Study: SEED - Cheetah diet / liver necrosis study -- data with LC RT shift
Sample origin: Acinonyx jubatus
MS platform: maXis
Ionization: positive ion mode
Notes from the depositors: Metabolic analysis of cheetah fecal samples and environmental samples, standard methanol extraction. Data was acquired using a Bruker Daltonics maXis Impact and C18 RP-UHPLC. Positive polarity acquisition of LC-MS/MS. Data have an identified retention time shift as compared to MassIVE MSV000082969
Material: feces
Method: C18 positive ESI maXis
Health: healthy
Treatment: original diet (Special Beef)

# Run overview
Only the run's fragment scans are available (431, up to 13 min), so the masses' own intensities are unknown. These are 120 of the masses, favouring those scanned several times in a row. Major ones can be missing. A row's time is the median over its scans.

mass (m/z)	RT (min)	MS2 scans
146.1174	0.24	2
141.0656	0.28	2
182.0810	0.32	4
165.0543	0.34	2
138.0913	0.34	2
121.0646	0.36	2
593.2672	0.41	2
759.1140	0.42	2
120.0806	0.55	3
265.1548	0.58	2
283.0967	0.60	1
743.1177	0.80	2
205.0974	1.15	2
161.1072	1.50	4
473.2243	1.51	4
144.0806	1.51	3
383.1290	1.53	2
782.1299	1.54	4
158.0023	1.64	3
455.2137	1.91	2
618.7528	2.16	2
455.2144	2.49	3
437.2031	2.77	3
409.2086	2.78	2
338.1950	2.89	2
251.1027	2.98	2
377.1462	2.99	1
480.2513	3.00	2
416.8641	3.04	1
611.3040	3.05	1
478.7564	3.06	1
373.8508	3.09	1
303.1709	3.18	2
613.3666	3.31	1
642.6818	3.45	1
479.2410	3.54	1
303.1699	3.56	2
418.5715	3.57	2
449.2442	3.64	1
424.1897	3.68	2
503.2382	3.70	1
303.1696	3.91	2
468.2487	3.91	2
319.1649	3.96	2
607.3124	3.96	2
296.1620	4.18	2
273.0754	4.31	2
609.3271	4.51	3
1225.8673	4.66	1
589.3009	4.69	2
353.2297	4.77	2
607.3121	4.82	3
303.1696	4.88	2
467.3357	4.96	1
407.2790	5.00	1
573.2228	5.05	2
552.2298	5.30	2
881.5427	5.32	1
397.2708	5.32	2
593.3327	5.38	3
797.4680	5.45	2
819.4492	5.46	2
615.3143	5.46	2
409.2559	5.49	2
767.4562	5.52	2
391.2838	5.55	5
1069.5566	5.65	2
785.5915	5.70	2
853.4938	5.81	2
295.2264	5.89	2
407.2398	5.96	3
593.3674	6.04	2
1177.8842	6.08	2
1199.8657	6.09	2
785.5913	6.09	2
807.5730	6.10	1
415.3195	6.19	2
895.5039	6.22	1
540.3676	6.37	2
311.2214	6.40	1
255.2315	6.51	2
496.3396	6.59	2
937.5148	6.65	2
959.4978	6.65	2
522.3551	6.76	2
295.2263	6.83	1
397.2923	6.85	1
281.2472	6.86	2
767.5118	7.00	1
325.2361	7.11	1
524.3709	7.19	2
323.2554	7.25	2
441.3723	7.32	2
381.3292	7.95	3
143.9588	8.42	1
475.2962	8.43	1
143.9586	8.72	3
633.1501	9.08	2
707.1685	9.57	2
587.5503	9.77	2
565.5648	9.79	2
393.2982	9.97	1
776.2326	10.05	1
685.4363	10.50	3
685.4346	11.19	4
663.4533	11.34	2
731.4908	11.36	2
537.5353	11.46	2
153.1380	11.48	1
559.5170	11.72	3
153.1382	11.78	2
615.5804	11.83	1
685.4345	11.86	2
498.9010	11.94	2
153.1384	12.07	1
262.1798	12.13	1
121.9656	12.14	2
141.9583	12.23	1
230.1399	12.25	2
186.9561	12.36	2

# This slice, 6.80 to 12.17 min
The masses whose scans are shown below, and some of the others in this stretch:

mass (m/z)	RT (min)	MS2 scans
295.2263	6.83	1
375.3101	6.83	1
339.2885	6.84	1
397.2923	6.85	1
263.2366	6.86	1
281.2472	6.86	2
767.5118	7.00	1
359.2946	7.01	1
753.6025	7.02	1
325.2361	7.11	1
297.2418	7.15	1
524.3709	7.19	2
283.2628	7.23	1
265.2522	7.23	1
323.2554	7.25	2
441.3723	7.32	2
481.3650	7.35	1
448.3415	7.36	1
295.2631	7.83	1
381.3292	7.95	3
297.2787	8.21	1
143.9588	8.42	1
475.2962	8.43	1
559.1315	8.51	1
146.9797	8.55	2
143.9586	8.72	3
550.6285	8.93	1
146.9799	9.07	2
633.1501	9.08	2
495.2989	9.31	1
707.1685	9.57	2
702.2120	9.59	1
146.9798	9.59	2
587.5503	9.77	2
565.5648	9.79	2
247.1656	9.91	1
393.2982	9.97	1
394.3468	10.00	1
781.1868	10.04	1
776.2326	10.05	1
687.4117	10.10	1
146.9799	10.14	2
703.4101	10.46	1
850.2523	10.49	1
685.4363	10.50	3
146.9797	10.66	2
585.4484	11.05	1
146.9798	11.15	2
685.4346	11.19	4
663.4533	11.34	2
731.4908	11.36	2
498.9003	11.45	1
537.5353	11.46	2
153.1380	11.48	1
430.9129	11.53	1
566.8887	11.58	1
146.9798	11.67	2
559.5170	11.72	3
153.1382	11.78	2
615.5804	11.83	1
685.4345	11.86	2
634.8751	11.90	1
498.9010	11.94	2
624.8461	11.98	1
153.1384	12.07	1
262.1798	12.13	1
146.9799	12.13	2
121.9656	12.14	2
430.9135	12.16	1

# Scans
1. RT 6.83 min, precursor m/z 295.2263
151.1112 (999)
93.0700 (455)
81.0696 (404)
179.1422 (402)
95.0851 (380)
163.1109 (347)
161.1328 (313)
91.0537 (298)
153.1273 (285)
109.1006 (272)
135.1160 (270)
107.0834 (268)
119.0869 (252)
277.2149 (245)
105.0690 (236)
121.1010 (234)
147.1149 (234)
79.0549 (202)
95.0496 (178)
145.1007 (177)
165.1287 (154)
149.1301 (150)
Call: Ion formula C18H31O3+; adduct and structure open.
Fragment ions:
  277.2149 C18H29O2+ loss of H2O
  179.1422 C12H19O+
  163.1109 C11H15O+
  161.1328 C12H17+
  153.1273 C10H17O+
  151.1112 C10H15O+
  145.1007 C11H13+
  135.1160 C10H15+
  121.1010 C9H13+
  109.1006 C8H13+
  105.0690 C8H9+
  95.0851 C7H11+
  95.0496 C6H7O+
  93.0700 C7H9+
  91.0537 C7H7+
  81.0696 C6H9+
  79.0549 C6H7+

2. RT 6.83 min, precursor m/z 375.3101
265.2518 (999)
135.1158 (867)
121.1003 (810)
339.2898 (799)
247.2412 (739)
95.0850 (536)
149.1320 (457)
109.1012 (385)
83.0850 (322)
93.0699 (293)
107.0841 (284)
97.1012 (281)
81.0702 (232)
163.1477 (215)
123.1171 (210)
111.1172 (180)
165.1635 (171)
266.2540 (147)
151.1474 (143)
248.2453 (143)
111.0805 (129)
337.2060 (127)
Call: Probably MG 18:0;O, C21H42O5, as [M+H]+.
Fragment ions:
  339.2898 C21H39O3+ loss of 2 H2O
  265.2518 C18H33O+
  247.2412 C18H31+
  165.1635 C12H21+
  163.1477 C12H19+
  151.1474 C11H19+
  149.1320 C11H17+
  135.1158 C10H15+
  123.1171 C9H15+
  121.1003 C9H13+
  111.1172 C8H15+
  111.0805 C7H11O+
  109.1012 C8H13+
  97.1012 C7H13+
  95.0850 C7H11+
  93.0699 C7H9+
  83.0850 C6H11+
  81.0702 C6H9+

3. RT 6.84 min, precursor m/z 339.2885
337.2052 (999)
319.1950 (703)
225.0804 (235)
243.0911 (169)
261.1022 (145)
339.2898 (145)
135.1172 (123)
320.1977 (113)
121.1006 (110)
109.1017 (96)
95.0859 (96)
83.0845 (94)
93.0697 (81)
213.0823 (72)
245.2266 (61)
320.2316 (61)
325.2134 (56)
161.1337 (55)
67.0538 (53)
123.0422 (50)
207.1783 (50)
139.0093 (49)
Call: Comes out with scan 2, and together they fit one molecule, C21H42O5, as [M+H]+ there and [M+H-2H2O]+ here. That would make the ion C21H39O3+.

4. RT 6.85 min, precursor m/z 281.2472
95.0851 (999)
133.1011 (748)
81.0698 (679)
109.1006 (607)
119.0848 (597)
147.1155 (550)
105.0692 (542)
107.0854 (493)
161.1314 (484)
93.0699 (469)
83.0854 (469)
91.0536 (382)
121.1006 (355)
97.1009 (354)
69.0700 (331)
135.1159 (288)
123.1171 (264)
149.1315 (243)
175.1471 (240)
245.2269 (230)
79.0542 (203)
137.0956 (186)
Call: Ion formula C18H33O2+; adduct and structure open.
Fragment ions:
  149.1315 C11H17+
  147.1155 C11H15+
  137.0956 C9H13O+
  135.1159 C10H15+
  133.1011 C10H13+
  123.1171 C9H15+
  121.1006 C9H13+
  119.0848 C9H11+
  109.1006 C8H13+
  107.0854 C8H11+
  105.0692 C8H9+
  97.1009 C7H13+
  95.0851 C7H11+
  93.0699 C7H9+
  91.0536 C7H7+
  83.0854 C6H11+
  81.0698 C6H9+
  79.0542 C6H7+
  69.0700 C5H9+

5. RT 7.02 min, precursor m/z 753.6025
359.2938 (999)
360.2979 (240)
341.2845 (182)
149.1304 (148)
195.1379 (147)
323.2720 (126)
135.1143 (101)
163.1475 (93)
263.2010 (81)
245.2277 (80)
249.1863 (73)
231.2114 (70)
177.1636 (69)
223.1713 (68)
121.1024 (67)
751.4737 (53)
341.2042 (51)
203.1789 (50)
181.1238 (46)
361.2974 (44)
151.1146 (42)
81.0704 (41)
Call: C24H40O3, seen as [2M+H]+. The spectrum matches Lithocholic acid, CC(CCC(=O)O)C1CCC2C3CCC4CC(O)CCC4(C)C3CCC12C (MSI level 2).
Fragment ions:
  359.2938 C24H39O2+
  323.2720 C24H35+
  203.1789 C15H23+
  195.1379 C12H19O2+
  177.1636 C13H21+
  163.1475 C12H19+

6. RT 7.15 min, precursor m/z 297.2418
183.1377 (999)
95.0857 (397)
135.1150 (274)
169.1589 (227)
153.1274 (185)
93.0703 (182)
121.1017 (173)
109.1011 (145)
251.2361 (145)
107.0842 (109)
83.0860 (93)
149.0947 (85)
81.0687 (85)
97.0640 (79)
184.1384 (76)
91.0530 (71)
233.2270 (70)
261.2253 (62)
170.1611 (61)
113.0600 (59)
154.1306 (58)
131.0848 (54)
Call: Ion formula C18H33O3+; adduct and structure open.
Fragment ions:
  251.2361 C17H31O+ loss of CH2O2
  183.1377 C11H19O2+
  169.1589 C11H21O+
  153.1274 C10H17O+
  131.0848 C10H11+
  121.1017 C9H13+
  113.0600 C6H9O2+
  109.1011 C8H13+
  97.0640 C6H9O+
  95.0857 C7H11+
  93.0703 C7H9+
  83.0860 C6H11+
  81.0687 C6H9+

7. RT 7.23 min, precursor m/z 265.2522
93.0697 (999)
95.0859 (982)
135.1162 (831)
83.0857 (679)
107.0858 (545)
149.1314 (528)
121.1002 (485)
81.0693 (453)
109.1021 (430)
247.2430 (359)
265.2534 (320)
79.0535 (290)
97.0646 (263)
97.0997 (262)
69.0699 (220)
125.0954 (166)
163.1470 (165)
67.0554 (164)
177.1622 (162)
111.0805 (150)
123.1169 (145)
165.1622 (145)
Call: Ion formula C18H33O+; adduct and structure open.
Fragment ions:
  265.2534 C18H33O+ precursor
  163.1470 C12H19+
  149.1314 C11H17+
  135.1162 C10H15+
  125.0954 C8H13O+
  123.1169 C9H15+
  121.1002 C9H13+
  111.0805 C7H11O+
  107.0858 C8H11+
  97.0646 C6H9O+
  95.0859 C7H11+
  93.0697 C7H9+
  83.0857 C6H11+
  81.0693 C6H9+
  79.0535 C6H7+
  69.0699 C5H9+

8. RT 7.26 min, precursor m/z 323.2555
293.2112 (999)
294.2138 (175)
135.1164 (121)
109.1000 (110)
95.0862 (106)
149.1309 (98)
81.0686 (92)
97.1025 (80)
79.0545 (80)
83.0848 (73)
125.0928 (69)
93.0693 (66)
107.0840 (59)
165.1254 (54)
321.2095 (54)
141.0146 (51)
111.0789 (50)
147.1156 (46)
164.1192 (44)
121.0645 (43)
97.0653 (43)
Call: Tentative composition C18H36NaO3+. This scan alone may not settle the call.

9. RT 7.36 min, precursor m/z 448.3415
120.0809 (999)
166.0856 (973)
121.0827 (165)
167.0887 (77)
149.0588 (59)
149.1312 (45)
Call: Ion formula C27H46NO4+; adduct and structure open.
Fragment ions:
  166.0856 C9H12NO2+
  149.1312 C11H17+
  149.0588 C9H9O2+
  120.0809 C8H10N+

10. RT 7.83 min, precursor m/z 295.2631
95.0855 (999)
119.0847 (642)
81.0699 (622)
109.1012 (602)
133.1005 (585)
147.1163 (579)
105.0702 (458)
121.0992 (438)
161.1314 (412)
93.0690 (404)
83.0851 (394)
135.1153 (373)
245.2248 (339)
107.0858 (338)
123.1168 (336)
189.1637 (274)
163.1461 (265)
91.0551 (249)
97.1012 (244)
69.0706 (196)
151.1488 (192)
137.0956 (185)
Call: Ion formula C19H35O2+; adduct and structure open.
Fragment ions:
  245.2248 C18H29+
  161.1314 C12H17+
  147.1163 C11H15+
  137.0956 C9H13O+
  133.1005 C10H13+
  123.1168 C9H15+
  119.0847 C9H11+
  109.1012 C8H13+
  107.0858 C8H11+
  105.0702 C8H9+
  97.1012 C7H13+
  95.0855 C7H11+
  93.0690 C7H9+
  83.0851 C6H11+
  81.0699 C6H9+
  69.0706 C5H9+

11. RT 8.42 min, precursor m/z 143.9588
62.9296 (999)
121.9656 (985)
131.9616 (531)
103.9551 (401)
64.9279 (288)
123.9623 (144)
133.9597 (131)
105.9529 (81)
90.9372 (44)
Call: Reads as inorganic or metal-containing ion.

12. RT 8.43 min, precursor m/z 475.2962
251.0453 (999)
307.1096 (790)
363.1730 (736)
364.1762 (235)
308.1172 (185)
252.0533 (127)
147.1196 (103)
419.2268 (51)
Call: Ion C28H44O4P+, likely [M+H]+ of C28H43O4P; structure open.
Fragment ions:
  308.1172 C16H21O4P+•
  307.1096 C16H20O4P+
  252.0533 C12H13O4P+•
  251.0453 C12H12O4P+

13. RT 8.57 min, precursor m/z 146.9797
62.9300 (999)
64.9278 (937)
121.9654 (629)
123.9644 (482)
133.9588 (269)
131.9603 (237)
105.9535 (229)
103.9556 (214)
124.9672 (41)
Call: Reads as inorganic or metal-containing ion.

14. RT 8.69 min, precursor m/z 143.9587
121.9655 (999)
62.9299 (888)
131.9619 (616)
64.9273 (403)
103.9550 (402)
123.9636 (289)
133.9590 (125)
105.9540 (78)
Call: Reads as inorganic or metal-containing ion.

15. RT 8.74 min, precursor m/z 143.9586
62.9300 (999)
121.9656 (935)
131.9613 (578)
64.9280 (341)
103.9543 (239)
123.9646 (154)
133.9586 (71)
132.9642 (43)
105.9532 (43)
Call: Reads as inorganic or metal-containing ion.

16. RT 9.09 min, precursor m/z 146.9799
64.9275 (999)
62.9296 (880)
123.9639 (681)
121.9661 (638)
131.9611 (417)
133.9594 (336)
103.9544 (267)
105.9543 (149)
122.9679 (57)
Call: Reads as inorganic or metal-containing ion.

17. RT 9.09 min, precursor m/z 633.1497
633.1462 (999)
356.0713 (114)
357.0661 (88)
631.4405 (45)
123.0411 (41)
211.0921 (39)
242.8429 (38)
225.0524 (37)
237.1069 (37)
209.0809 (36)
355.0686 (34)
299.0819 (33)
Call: Reads as siloxane background ion. This scan alone may not settle the call.

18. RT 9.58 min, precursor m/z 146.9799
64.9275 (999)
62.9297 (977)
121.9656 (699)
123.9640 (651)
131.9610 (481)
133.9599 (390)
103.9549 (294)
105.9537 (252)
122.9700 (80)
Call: Reads as inorganic or metal-containing ion.

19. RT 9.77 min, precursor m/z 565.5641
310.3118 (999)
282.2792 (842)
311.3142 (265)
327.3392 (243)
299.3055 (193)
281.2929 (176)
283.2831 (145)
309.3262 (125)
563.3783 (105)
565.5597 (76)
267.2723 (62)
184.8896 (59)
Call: Tentative composition C36H73N2O2+. The call may need more than this one scan.

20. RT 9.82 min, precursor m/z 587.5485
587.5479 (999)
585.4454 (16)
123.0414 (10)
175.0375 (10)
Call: Ion formula C36H72N2NaO2+; adduct and structure open. Another ion of the same compound would help confirm this.

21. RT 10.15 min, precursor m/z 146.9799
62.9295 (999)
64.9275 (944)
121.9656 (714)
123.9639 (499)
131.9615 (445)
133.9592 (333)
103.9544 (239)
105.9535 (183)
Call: Reads as inorganic or metal-containing ion.

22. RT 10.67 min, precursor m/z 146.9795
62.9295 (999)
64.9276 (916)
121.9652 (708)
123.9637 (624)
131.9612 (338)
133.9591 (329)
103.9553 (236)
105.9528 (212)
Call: Reads as inorganic or metal-containing ion.

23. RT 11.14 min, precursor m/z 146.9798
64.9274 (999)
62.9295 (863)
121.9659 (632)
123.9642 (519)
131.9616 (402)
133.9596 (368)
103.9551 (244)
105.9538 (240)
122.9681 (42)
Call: Reads as inorganic or metal-containing ion.

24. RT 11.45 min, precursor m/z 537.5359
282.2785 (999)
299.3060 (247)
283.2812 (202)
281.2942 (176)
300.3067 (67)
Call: Tentative formulas, best first: C34H69N2O2+, score 0.30.

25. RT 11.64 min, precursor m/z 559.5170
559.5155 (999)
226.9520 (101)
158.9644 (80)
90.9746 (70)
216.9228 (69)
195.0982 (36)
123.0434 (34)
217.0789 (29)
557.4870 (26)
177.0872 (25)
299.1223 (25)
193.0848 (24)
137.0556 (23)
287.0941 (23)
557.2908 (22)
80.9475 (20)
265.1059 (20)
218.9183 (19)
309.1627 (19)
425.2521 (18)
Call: Reads as inorganic or metal-containing ion. This scan alone may not settle the call.

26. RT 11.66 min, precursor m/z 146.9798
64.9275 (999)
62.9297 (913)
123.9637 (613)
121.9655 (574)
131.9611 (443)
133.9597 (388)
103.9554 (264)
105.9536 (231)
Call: Reads as inorganic or metal-containing ion.

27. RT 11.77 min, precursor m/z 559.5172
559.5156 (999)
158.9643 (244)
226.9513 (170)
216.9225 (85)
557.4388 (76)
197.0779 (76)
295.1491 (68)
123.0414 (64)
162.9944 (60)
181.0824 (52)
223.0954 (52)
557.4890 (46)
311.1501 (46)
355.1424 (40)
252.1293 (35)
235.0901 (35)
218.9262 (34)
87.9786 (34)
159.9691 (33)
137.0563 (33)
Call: Reads as inorganic or metal-containing ion. This scan alone may not settle the call.

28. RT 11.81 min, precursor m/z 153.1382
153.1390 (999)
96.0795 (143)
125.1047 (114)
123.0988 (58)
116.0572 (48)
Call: Ion formula C9H17N2+; adduct and structure open.

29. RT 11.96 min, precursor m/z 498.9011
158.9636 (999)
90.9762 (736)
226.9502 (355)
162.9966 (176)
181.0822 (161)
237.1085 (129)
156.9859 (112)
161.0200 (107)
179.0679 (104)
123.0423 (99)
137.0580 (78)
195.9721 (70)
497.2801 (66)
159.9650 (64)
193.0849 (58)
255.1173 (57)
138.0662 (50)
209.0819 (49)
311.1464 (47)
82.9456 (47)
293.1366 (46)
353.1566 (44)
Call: Reads as salt cluster ion.

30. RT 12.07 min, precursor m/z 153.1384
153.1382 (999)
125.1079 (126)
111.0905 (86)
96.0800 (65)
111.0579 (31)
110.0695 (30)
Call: Ion formula C9H17N2+; adduct and structure open. This scan alone may not settle the call.
Fragment ions:
  153.1382 C9H17N2+ precursor
  125.1079 C7H13N2+ loss of C2H4
  111.0905 C6H11N2+ loss of C3H6
  96.0800 C6H10N+ loss of C3H7N

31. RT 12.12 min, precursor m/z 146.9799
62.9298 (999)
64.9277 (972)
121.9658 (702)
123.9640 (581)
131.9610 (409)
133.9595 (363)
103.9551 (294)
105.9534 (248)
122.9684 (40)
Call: Reads as inorganic or metal-containing ion.

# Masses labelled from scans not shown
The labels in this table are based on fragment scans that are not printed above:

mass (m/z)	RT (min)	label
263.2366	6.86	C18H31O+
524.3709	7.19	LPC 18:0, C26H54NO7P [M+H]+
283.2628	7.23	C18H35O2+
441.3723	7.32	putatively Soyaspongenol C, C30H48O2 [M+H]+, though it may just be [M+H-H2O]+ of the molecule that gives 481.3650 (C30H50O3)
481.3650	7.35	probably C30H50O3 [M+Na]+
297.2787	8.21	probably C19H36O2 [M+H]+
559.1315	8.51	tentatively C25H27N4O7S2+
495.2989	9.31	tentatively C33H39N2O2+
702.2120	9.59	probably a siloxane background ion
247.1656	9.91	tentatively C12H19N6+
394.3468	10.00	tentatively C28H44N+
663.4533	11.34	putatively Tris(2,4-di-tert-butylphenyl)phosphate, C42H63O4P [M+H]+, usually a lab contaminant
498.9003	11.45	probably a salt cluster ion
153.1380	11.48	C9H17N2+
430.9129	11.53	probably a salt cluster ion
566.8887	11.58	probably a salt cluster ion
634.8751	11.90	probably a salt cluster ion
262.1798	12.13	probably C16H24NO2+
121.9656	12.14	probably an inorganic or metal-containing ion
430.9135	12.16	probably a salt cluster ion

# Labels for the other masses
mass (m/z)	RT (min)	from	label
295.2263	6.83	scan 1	C18H31O3+
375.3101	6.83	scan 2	likely MG 18:0;O, C21H42O5 [M+H]+
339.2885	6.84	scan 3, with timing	probably [M+H-2H2O]+ of the molecule that gives 375.3101 (likely MG 18:0;O)
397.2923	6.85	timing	probably [M+Na]+ of the molecule that gives 375.3101 (likely MG 18:0;O)
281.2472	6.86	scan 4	C18H33O2+
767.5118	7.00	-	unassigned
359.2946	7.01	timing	probably [M+H-H2O]+ of the molecule that gives 753.6025 (putatively Lithocholic acid)
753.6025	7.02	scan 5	putatively Lithocholic acid, C24H40O3 [2M+H]+
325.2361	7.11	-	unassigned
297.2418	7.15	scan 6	C18H33O3+
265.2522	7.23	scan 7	C18H33O+
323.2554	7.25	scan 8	tentatively C18H36NaO3+
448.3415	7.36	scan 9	C27H46NO4+
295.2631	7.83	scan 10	C19H35O2+
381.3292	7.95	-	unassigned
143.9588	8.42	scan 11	probably an inorganic or metal-containing ion
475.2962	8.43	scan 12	probably C28H43O4P [M+H]+
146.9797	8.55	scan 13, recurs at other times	probably an inorganic or metal-containing ion (perhaps background, or a peak's tail)
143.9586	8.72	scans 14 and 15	probably an inorganic or metal-containing ion
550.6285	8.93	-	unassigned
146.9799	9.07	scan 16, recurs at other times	probably an inorganic or metal-containing ion (perhaps background, or a peak's tail)
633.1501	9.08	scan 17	probably a siloxane background ion
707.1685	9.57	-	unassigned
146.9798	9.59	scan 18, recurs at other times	probably an inorganic or metal-containing ion (perhaps background, or a peak's tail)
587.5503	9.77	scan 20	probably C36H72N2NaO2+
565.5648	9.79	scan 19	tentatively C36H73N2O2+
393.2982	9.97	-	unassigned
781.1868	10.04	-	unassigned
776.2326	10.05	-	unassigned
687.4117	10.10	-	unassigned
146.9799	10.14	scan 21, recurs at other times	probably an inorganic or metal-containing ion (perhaps background, or a peak's tail)
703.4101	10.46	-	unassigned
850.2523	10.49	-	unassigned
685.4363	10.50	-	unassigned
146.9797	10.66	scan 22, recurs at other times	probably an inorganic or metal-containing ion (perhaps background, or a peak's tail)
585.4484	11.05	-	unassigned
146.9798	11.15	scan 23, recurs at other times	probably an inorganic or metal-containing ion (perhaps background, or a peak's tail)
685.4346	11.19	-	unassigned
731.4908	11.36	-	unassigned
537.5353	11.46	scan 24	unassigned
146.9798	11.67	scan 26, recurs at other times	probably an inorganic or metal-containing ion (perhaps background, or a peak's tail)
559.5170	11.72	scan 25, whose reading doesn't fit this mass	unassigned
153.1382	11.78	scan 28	probably C9H17N2+
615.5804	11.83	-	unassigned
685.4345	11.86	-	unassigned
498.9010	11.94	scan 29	probably a salt cluster ion
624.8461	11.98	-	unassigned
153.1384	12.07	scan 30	probably C9H17N2+
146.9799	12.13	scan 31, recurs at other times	probably an inorganic or metal-containing ion (perhaps background, or a peak's tail)

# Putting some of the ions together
- At 6.83 min, 3 masses probably come from one molecule, likely MG 18:0;O (C21H42O5): 375.3101 [M+H]+, 397.2923 [M+Na]+ and 339.2885 [M+H-2H2O]+.
- At 7.02 min, 2 masses probably come from one molecule, putatively Lithocholic acid (C24H40O3): 753.6025 [2M+H]+ and 359.2946 [M+H-H2O]+.